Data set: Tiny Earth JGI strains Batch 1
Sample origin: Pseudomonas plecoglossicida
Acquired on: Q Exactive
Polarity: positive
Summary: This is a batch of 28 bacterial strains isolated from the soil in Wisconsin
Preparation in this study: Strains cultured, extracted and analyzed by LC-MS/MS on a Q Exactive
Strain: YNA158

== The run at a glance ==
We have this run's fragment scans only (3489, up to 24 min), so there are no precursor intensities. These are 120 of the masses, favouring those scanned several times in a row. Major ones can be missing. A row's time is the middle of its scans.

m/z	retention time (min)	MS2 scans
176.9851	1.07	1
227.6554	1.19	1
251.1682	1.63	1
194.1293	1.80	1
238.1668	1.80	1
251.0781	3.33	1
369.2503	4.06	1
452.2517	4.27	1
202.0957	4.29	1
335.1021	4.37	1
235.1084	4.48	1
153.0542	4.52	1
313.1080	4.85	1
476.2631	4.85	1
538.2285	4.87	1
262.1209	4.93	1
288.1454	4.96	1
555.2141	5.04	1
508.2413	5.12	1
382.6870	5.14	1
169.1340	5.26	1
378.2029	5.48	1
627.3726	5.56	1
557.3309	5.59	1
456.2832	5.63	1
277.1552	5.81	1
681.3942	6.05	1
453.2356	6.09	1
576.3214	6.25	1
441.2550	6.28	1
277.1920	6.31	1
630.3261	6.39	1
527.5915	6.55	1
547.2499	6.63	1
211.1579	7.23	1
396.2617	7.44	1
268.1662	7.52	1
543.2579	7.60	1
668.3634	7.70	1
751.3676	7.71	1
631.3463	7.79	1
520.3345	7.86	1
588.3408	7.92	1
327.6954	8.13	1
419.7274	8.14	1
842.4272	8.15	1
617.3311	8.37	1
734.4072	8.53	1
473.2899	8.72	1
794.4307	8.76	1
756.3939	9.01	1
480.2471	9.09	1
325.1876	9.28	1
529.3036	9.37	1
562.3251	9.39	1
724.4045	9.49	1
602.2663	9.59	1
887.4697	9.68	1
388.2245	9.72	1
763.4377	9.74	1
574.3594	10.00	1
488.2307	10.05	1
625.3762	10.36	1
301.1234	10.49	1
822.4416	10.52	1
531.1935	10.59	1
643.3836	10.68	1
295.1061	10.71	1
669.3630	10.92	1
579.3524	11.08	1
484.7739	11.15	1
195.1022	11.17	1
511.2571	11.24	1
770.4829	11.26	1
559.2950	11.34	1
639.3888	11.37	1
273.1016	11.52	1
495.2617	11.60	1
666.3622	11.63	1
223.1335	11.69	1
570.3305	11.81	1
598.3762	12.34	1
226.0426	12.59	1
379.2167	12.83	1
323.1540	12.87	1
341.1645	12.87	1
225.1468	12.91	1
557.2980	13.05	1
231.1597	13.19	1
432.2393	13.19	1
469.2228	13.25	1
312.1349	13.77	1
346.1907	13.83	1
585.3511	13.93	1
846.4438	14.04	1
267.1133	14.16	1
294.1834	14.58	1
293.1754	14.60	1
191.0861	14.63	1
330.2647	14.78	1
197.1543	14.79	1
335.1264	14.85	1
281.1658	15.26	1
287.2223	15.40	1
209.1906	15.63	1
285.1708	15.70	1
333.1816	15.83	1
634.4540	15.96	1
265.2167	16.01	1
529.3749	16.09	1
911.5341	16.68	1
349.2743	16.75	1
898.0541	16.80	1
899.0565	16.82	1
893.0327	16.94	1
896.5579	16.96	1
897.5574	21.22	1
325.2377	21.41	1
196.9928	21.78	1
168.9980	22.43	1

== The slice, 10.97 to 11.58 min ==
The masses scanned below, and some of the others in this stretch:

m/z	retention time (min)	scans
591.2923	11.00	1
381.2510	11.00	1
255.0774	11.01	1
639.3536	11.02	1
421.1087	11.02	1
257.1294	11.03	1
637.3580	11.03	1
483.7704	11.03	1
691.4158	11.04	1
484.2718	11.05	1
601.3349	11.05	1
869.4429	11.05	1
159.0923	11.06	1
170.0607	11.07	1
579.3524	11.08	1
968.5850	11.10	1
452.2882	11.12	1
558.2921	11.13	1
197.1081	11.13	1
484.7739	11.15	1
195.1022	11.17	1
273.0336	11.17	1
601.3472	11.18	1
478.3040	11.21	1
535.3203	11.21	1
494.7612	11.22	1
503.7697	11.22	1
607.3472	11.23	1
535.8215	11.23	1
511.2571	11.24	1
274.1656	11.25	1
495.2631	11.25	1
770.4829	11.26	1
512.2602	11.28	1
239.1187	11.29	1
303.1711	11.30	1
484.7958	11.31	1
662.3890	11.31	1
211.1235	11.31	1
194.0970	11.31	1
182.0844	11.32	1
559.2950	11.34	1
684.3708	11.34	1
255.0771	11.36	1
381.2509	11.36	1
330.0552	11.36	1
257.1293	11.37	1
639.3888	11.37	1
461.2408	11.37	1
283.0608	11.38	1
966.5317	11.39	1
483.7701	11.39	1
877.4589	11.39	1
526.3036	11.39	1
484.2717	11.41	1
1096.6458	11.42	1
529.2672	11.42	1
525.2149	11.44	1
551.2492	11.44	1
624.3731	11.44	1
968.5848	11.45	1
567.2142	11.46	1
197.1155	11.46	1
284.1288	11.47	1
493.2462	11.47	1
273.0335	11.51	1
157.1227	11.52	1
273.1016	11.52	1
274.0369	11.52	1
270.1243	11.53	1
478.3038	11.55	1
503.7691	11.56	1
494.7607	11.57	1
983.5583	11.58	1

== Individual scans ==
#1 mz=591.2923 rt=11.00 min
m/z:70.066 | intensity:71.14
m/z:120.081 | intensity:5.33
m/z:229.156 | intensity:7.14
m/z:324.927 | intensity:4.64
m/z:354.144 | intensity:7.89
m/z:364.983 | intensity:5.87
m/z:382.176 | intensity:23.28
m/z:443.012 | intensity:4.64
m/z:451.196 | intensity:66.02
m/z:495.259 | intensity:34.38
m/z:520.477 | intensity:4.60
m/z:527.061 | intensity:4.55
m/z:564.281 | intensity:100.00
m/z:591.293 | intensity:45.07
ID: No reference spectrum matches. No formula scored well. Neutral losses: HCN to 564.281. Small ions: 120.081 C8H10N+.

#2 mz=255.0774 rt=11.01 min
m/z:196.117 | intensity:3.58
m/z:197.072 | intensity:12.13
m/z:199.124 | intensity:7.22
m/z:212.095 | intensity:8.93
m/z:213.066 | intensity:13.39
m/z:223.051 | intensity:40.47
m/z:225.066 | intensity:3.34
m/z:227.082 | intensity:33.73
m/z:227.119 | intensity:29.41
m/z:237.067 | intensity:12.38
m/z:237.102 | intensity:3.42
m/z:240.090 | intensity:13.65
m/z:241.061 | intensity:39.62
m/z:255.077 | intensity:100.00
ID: Composition C14H11N2O3+; not identified further.
Annotated peaks:
  255.077 precursor
  241.061 C13H9N2O3+
  237.067 C14H9N2O2+
  227.082 C13H11N2O2+
  225.066 C13H9N2O2+
  223.051 C13H7N2O2+
  213.066 C12H9N2O2+
  197.072 C12H9N2O+

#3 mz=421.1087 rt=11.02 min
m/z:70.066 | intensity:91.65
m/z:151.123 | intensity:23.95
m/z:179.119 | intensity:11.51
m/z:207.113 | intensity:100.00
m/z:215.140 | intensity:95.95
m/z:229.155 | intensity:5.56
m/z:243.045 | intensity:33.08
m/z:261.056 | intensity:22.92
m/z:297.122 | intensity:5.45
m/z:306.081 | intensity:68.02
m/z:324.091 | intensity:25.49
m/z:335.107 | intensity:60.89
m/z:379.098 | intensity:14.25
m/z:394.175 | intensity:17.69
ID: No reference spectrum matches. No formula scored well. Neutral losses: C2H2O to 379.098, C3H2O3 to 335.107. Small ions: 151.123 C9H15N2+.

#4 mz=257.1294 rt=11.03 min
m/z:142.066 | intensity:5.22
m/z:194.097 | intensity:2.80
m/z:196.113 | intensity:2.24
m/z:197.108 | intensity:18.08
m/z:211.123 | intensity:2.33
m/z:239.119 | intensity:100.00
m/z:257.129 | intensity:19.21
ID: Composition C15H17N2O2+; not identified further.
Annotated peaks:
  257.129 precursor
  239.119 C15H15N2O+
  197.108 C13H13N2+
  142.066 C10H8N+

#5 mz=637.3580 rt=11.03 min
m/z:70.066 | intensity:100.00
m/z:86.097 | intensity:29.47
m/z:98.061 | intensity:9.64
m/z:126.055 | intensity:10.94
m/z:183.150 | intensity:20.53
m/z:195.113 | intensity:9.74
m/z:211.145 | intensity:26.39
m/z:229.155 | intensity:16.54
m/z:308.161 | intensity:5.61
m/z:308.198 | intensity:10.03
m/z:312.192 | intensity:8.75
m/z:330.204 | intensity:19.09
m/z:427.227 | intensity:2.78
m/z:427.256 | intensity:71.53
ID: Likely formula C30H48N6O9 ([M+H]+, ion C30H49N6O9+). Likely class: Polypeptides.
Ranked candidates for C30H48N6O9 [M+H]+:
  CCC(C)C(NC(=O)C1CCCN1C(=O)C1CCCN1C(=O)C(NC(=O)C1CCC(=O)N1)C(C)C)C(=O)NC(C(=O)O)C(C)O (in silico) 7%
  CC(C)CC(NC(=O)C1CCCN1C(=O)C1CCCN1C(=O)C(NC(=O)C1CCC(=O)N1)C(C)C)C(=O)NC(C(=O)O)C(C)O (in silico) 7%
  not listed 86%
Annotated peaks:
  427.256 C20H35N4O6+
  330.204 C15H28N3O5+
  312.192 C15H26N3O4+
  308.198 C16H26N3O3+
  308.161 C15H22N3O4+
  229.155 C11H21N2O3+
  211.145 C11H19N2O2+
  195.113 C10H15N2O2+
  183.150 C10H19N2O+
  126.055 C6H8NO2+
  98.061 C5H8NO+
  86.097 C5H12N+
  70.066 C4H8N+

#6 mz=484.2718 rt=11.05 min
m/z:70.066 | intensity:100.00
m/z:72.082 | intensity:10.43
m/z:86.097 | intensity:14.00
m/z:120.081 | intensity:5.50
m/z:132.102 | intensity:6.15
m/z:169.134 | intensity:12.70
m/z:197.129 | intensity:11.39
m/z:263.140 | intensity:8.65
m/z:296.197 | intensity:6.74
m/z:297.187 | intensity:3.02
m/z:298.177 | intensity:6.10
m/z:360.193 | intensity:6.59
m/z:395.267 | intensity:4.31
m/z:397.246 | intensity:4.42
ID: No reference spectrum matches. No formula scored well. Small ions: 169.134 C9H17N2O+, 132.102 C6H14NO2+, 120.081 C8H10N+, 86.097 C5H12N+.

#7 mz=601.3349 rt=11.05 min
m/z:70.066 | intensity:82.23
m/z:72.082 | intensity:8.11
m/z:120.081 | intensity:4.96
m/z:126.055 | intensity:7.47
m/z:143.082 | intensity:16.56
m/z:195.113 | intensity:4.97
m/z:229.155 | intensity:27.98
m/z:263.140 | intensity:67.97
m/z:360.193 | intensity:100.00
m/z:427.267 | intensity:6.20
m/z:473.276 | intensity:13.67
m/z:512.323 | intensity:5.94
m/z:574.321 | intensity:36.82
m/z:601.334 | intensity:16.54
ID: Tentative composition C30H45N6O7+.
Annotated peaks:
  601.334 precursor
  427.267 C19H35N6O5+
  360.193 C19H26N3O4+
  263.140 C14H19N2O3+
  229.155 C11H21N2O3+
  195.113 C10H15N2O2+
  143.082 C6H11N2O2+
  126.055 C6H8NO2+
  120.081 C8H10N+
  72.082 C4H10N+
  70.066 C4H8N+

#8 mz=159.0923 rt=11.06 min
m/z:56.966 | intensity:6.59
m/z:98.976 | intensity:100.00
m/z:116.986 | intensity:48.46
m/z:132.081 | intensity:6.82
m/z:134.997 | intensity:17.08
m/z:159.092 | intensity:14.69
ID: Tentative composition C10H11N2+. Some main peaks are unassigned, so the spectrum may be mixed.

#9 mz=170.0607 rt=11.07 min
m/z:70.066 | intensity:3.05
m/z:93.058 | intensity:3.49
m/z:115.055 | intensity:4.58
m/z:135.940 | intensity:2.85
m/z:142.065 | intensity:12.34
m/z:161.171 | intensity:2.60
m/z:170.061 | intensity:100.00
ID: Composition C11H8NO+; not identified further.
Ranked candidates for C11H9NO2 [M+H-H2O]+:
  Indoleacrylic acid, O=C(O)C=Cc1c[nH]c2ccccc12 26%
  3-amino-2-naphthoic acid, Nc1cc2ccccc2cc1C(=O)O 5%
  not listed 69%
Annotated peaks:
  170.061 precursor
  142.065 C10H8N+
  115.055 C9H7+

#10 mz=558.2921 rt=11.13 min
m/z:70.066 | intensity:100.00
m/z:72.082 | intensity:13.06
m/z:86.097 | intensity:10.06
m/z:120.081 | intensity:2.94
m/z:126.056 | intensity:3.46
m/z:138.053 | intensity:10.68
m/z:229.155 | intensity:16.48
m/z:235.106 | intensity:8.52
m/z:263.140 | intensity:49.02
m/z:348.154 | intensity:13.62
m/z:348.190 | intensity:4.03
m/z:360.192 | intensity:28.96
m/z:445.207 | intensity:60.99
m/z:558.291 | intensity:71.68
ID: Likely formula C28H39N5O7 ([M+H]+, ion C28H40N5O7+).
Annotated peaks:
  558.291 precursor
  360.192 C19H26N3O4+
  263.140 C14H19N2O3+
  229.155 C11H21N2O3+
  86.097 C5H12N+
  72.082 C4H10N+
  70.066 C4H8N+

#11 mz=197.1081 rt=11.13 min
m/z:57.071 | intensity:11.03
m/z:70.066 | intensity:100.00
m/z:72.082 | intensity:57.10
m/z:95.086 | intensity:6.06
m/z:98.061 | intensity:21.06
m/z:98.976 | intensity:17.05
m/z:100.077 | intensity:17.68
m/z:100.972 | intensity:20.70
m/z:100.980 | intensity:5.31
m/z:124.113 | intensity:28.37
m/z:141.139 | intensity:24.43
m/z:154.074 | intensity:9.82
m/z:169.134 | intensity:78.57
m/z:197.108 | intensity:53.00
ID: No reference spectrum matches. No formula scored well. Small ions: 95.086 C7H11+.

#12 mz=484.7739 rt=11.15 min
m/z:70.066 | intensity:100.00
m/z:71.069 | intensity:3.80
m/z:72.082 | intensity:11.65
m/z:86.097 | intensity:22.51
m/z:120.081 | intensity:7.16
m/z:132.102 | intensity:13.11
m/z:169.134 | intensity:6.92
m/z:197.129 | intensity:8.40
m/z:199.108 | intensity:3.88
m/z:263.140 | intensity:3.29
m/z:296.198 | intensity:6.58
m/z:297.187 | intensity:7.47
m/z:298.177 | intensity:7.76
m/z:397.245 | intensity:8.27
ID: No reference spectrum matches. No formula scored well. Small ions: 169.134 C9H17N2O+, 132.102 C6H14NO2+, 120.081 C8H10N+, 86.097 C5H12N+.

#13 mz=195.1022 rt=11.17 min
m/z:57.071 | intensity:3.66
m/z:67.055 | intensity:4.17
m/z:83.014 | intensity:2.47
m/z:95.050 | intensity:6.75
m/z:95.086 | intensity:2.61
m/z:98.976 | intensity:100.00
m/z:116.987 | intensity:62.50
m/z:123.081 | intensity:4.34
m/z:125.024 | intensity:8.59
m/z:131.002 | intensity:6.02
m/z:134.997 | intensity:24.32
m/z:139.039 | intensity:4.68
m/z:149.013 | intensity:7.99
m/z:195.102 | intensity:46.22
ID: Reads as calcium adduct ion (CaC5H19N2O3+).

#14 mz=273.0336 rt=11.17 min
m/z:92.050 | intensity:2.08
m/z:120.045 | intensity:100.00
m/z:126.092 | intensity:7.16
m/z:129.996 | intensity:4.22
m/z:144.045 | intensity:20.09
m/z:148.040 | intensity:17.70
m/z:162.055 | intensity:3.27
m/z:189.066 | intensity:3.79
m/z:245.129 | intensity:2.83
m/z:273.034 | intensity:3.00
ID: Composition C13H9N2O3S+; not identified further.
Annotated peaks:
  273.034 precursor
  148.040 C8H6NO2+
  144.045 C9H6NO+
  129.996 C4H4NO2S+
  120.045 C7H6NO+

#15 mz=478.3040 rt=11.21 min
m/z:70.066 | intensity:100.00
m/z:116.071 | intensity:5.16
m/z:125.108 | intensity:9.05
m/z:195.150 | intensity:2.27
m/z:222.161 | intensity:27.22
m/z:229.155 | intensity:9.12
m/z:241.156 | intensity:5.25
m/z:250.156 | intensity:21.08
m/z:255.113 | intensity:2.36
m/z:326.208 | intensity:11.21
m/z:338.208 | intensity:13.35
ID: Likely formula C24H39N5O5 ([M+H]+, ion C24H40N5O5+). Likely class: Polypeptides.
Annotated peaks:
  338.208 C17H28N3O4+
  326.208 C16H28N3O4+
  250.156 C13H20N3O2+
  241.156 C12H21N2O3+
  229.155 C11H21N2O3+
  222.161 C12H20N3O+
  125.108 C7H13N2+
  116.071 C5H10NO2+
  70.066 C4H8N+

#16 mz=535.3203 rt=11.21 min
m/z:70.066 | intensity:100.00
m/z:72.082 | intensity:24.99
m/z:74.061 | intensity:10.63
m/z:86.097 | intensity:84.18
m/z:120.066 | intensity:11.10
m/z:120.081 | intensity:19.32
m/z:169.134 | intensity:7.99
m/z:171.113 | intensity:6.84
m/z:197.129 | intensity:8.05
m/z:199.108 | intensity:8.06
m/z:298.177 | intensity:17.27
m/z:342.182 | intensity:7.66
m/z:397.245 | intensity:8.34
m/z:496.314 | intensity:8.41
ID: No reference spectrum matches. No formula scored well. Small ions: 171.113 C8H15N2O2+, 169.134 C9H17N2O+, 120.081 C8H10N+, 120.066 C4H10NO3+, 86.097 C5H12N+.

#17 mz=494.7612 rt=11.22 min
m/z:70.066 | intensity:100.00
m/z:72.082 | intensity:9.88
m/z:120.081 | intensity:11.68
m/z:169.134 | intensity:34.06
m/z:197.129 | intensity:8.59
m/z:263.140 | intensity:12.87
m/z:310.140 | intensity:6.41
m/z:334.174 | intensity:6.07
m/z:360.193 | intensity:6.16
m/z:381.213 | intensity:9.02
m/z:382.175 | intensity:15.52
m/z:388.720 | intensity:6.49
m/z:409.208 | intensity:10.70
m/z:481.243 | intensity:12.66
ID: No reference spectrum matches. No formula scored well. Small ions: 169.134 C9H17N2O+, 120.081 C8H10N+.

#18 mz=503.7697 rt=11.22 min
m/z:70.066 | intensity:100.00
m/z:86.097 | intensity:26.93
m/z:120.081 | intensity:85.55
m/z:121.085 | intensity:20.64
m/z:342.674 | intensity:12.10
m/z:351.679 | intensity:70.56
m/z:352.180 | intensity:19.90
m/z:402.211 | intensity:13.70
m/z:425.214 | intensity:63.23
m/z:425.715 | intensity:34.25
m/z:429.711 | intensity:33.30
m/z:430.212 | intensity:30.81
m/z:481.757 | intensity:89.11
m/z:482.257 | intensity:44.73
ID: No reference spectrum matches. No formula scored well. Small ions: 120.081 C8H10N+, 86.097 C5H12N+.

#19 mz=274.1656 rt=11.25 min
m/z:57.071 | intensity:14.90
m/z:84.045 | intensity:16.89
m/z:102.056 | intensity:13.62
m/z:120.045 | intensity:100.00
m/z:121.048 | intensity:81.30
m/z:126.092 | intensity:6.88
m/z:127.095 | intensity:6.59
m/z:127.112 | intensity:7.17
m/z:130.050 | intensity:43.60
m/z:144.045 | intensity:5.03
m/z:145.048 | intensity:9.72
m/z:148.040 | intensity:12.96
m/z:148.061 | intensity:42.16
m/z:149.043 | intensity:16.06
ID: Likely formula C13H23NO5 ([M+H]+, ion C13H24NO5+). Likely class: Carboxylic acids and derivatives.
Ranked candidates for C13H23NO5 [M+H]+:
  Glu-C8:0, CCCCCCCC(=O)NC(CCC(=O)O)C(=O)O 33%
  2-(4-methylheptanoylamino)pentanedioic acid, CCCC(C)CCC(=O)NC(CCC(=O)O)C(=O)O 5%
  not listed 62%
Annotated peaks:
  148.061 C5H10NO4+
  148.040 C8H6NO2+
  144.045 C9H6NO+
  130.050 C5H8NO3+
  127.112 C8H15O+
  126.092 C7H12NO+
  120.045 C7H6NO+
  102.056 C4H8NO2+
  84.045 C4H6NO+
  57.071 C4H9+

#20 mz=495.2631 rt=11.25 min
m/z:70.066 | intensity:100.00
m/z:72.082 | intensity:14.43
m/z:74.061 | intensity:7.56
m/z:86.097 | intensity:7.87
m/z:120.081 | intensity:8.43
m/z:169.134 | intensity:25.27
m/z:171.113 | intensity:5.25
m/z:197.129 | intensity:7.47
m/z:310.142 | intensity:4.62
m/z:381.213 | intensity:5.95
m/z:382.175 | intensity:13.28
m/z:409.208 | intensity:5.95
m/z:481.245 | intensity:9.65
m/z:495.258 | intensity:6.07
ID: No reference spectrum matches. No formula scored well. Small ions: 171.113 C8H15N2O2+, 169.134 C9H17N2O+, 120.081 C8H10N+, 86.097 C5H12N+.

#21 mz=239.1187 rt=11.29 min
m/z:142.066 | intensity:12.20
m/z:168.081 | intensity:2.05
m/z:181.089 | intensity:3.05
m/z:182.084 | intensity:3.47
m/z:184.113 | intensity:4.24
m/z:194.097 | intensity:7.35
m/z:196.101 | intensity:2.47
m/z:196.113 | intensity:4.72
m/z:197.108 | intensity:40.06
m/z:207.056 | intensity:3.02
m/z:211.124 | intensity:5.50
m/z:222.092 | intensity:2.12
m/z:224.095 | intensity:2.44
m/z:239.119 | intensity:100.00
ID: Composition C15H15N2O+; not identified further. Likely class: Indoles and derivatives.
Annotated peaks:
  239.119 precursor
  222.092 C15H12NO+
  211.124 C14H15N2+
  197.108 C13H13N2+
  196.113 C14H14N+
  194.097 C14H12N+
  184.113 C13H14N+
  168.081 C12H10N+
  142.066 C10H8N+

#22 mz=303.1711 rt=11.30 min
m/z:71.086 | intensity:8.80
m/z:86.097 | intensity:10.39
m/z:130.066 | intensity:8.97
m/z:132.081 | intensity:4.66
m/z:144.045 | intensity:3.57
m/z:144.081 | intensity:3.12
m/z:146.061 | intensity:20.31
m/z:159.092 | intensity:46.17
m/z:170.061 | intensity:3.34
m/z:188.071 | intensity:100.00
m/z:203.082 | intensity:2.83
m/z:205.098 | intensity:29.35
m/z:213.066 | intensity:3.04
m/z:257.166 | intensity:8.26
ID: Likely formula C17H22N2O3 ([M+H]+, ion C17H23N2O3+). Likely class: Carboxylic acids and derivatives.
Ranked candidates for C17H22N2O3 [M+H]+:
  2-(hexanoylamino)-3-(1H-indol-3-yl)propanoic acid, CCCCCC(=O)NC(Cc1c[nH]c2ccccc12)C(=O)O (in silico) 9%
  3-(1H-indol-3-yl)-2-(3-methylpentanoylamino)propanoic acid, CCC(C)CC(=O)NC(Cc1c[nH]c2ccccc12)C(=O)O 8%
  CC(C)C(C)C(=O)NC(Cc1c[nH]c2ccccc12)C(=O)O 7%
  not listed 76%
Annotated peaks:
  257.166 C16H21N2O+
  205.098 C11H13N2O2+
  188.071 C11H10NO2+
  159.092 C10H11N2+
  146.061 C9H8NO+
  132.081 C9H10N+
  130.066 C9H8N+
  86.097 C5H12N+
  71.086 C5H11+

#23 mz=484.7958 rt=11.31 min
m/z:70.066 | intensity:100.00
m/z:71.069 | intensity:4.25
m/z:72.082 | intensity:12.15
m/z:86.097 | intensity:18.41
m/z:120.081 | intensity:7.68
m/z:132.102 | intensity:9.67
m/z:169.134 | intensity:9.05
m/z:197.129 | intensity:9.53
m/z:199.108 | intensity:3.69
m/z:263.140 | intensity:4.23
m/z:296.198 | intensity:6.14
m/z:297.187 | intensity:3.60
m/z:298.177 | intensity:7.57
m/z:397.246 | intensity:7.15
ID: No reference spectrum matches. No formula scored well. Small ions: 169.134 C9H17N2O+, 132.102 C6H14NO2+, 120.081 C8H10N+, 86.097 C5H12N+.

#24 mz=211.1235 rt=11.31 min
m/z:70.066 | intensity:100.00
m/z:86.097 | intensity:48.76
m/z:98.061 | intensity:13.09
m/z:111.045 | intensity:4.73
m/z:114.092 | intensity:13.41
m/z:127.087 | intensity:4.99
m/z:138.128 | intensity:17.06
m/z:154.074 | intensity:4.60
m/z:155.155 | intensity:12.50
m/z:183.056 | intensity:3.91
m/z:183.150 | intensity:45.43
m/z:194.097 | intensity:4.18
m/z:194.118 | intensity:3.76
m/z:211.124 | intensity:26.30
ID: Likely formula C14H14N2 ([M+H]+, ion C14H15N2+).

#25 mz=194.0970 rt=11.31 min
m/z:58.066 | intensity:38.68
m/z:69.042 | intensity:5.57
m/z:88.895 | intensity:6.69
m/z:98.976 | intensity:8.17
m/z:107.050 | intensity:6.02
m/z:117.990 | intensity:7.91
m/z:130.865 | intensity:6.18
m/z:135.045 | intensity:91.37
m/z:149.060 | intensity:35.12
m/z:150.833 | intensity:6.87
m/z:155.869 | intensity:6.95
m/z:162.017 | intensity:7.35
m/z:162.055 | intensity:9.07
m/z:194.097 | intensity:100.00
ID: Elutes with scan 24, and together they fit one molecule, C14H14N2, as [M+H]+ there and [M+H-NH3]+ here. The ion is then C14H12N+.

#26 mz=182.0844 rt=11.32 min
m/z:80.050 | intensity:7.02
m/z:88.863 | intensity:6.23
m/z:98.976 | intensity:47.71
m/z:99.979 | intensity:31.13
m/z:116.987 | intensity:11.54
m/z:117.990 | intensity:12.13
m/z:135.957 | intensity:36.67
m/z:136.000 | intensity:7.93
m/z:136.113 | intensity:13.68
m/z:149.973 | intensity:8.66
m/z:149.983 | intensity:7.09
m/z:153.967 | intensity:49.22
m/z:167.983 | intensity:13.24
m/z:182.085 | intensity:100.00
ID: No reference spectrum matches. No formula scored well.

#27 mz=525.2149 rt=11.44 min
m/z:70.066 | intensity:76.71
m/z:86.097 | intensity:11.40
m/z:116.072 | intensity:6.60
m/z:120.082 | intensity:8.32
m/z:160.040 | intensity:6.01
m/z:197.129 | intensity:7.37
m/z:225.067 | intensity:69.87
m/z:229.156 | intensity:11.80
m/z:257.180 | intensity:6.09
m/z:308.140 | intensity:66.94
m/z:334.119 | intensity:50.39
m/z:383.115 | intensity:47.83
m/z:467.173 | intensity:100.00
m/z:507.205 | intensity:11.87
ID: Tentative composition C30H29N4O5+.
Annotated peaks:
  507.205 C30H27N4O4+
  467.173 C27H23N4O4+
  383.115 C22H15N4O3+
  334.119 C19H16N3O3+
  308.140 C18H18N3O2+
  225.067 C13H9N2O2+
  197.129 C10H17N2O2+
  160.040 C9H6NO2+
  120.082 C8H10N+
  116.072 C5H10NO2+
  86.097 C5H12N+
  70.066 C4H8N+

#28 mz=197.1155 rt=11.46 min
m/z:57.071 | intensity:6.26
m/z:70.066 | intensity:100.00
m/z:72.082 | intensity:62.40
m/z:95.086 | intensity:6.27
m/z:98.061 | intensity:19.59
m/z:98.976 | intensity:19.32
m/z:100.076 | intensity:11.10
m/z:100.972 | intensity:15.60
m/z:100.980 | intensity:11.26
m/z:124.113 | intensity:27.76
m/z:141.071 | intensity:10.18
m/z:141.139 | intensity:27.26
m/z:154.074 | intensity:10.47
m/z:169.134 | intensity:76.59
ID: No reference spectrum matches. No formula scored well. Small ions: 124.113 C8H14N+.

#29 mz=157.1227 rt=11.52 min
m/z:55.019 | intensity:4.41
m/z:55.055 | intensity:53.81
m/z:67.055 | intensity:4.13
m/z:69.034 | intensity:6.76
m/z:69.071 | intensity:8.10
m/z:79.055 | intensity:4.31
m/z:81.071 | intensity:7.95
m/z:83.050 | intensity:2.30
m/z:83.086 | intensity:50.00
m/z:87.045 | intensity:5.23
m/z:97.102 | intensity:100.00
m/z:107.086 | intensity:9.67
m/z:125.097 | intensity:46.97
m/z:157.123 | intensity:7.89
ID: Composition C9H17O2+; not identified further.
Annotated peaks:
  157.123 precursor
  125.097 C8H13O+
  107.086 C8H11+
  97.102 C7H13+
  87.045 C4H7O2+
  83.086 C6H11+
  81.071 C6H9+
  79.055 C6H7+
  69.071 C5H9+
  69.034 C4H5O+
  67.055 C5H7+
  55.055 C4H7+
  55.019 C3H3O+

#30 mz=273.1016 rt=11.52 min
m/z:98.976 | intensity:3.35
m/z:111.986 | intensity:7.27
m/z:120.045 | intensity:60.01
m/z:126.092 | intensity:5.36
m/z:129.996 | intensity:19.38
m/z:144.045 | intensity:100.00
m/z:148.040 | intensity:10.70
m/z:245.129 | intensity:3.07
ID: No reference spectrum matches. Tentative formulas, best first: C10H17N4O3S+, score 0.12. Small ions: 126.092 C7H12NO+.

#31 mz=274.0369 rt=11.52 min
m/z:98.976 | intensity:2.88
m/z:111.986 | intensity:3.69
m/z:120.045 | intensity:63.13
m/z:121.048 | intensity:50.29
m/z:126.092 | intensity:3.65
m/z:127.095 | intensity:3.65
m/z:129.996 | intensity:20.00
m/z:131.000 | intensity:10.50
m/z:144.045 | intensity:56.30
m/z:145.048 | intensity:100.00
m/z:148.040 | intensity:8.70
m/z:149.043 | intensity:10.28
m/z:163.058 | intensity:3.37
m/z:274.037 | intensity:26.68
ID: Composition C13H9N2O3S+; not identified further. The selected precursor is its M+1 isotope peak.

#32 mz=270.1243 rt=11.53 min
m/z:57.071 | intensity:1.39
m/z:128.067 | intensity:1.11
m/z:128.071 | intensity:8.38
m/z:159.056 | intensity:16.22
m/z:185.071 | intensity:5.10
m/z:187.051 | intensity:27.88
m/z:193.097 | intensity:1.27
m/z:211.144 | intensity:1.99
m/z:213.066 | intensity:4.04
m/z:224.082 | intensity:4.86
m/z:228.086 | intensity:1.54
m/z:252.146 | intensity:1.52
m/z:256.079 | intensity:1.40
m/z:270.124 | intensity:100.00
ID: Likely formula C15H15N3O2 ([M+H]+, ion C15H16N3O2+).
Annotated peaks:
  270.124 precursor
  224.082 C13H10N3O+
  213.066 C12H9N2O2+
  193.097 C10H13N2O2+
  187.051 C10H7N2O2+
  185.071 C11H9N2O+
  159.056 C9H7N2O+
  128.071 C6H10NO2+
  57.071 C4H9+

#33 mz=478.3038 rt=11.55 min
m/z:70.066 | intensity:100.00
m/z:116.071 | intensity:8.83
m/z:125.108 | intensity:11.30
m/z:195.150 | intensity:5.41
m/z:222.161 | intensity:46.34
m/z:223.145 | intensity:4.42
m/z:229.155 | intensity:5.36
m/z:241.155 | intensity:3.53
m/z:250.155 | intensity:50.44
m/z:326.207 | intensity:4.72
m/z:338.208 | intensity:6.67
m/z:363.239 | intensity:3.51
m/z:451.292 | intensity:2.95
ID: Likely formula C24H39N5O5 ([M+H]+, ion C24H40N5O5+). Likely class: Polypeptides.
Annotated peaks:
  338.208 C17H28N3O4+
  250.155 C13H20N3O2+
  229.155 C11H21N2O3+
  223.145 C12H19N2O2+
  222.161 C12H20N3O+
  195.150 C11H19N2O+
  125.108 C7H13N2+
  116.071 C5H10NO2+
  70.066 C4H8N+

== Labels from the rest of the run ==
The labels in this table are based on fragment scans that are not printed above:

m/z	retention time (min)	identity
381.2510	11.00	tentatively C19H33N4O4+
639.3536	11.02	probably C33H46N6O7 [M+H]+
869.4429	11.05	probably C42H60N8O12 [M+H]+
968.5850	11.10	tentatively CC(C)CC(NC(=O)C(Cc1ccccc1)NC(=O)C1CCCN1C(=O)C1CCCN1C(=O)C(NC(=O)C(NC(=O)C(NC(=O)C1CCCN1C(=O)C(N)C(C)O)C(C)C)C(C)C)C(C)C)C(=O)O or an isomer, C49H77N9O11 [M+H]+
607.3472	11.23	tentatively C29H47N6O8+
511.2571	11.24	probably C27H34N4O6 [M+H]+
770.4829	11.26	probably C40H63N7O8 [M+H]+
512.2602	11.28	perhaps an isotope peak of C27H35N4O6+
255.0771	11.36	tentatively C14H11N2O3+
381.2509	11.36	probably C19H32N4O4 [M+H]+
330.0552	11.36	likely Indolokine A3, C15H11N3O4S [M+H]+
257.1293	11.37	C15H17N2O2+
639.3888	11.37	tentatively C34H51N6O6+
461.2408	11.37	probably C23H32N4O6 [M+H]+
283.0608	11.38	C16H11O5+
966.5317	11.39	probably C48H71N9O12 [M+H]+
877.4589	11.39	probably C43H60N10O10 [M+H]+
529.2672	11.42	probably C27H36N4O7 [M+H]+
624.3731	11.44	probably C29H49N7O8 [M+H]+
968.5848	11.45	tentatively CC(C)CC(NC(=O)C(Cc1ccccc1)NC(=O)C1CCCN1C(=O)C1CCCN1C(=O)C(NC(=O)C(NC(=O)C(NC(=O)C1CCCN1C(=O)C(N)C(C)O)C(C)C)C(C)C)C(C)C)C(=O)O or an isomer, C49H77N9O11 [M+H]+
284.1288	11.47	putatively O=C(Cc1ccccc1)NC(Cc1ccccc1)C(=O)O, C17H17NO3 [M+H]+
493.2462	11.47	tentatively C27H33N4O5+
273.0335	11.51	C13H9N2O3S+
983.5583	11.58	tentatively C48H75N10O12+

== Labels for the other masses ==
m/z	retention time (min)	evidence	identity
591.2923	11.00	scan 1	not assigned
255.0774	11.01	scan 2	C14H11N2O3+
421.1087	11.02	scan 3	not assigned
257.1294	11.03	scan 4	C15H17N2O2+
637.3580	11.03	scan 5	probably C30H48N6O9 [M+H]+
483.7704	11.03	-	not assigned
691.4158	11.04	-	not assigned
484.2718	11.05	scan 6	not assigned
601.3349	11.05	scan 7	tentatively C30H45N6O7+
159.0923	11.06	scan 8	tentatively C10H11N2+ (the spectrum may be mixed)
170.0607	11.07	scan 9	C11H8NO+
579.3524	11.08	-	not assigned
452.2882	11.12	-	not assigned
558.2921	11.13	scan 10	probably C28H39N5O7 [M+H]+
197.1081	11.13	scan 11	not assigned
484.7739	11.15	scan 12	not assigned
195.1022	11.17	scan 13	probably a calcium adduct ion
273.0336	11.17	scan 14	C13H9N2O3S+
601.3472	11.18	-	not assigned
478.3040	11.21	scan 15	probably C24H39N5O5 [M+H]+
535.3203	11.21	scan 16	not assigned
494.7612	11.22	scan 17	not assigned
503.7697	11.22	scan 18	not assigned
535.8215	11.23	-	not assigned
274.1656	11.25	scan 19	probably C13H23NO5 [M+H]+
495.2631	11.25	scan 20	not assigned
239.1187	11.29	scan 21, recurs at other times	C15H15N2O+ (perhaps background, or a peak's tail)
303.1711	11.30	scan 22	probably C17H22N2O3 [M+H]+
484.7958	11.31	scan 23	not assigned
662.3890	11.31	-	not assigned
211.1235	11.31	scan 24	probably C14H14N2 [M+H]+
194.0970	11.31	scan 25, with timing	probably [M+H-NH3]+ of the molecule that gives 211.1235 (C14H14N2)
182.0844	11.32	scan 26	not assigned
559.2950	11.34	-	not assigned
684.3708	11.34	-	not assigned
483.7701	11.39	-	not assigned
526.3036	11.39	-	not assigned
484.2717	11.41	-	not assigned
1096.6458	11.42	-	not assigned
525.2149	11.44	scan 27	tentatively C30H29N4O5+
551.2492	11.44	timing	probably [M+Na]+ of the molecule that gives 529.2672 (C27H36N4O7)
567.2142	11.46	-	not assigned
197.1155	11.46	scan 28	not assigned
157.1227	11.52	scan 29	C9H17O2+
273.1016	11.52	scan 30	not assigned
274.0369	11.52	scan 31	perhaps an isotope peak of C13H9N2O3S+
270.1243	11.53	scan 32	probably C15H15N3O2 [M+H]+
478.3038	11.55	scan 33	probably C24H39N5O5 [M+H]+
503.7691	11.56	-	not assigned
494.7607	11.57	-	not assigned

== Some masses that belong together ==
- At 11.31 min, 2 masses probably come from one molecule, C14H14N2: 211.1235 [M+H]+ and 194.0970 [M+H-NH3]+.
- At 11.42 min, 2 masses probably come from one molecule, C27H36N4O7: 529.2672 [M+H]+ and 551.2492 [M+Na]+.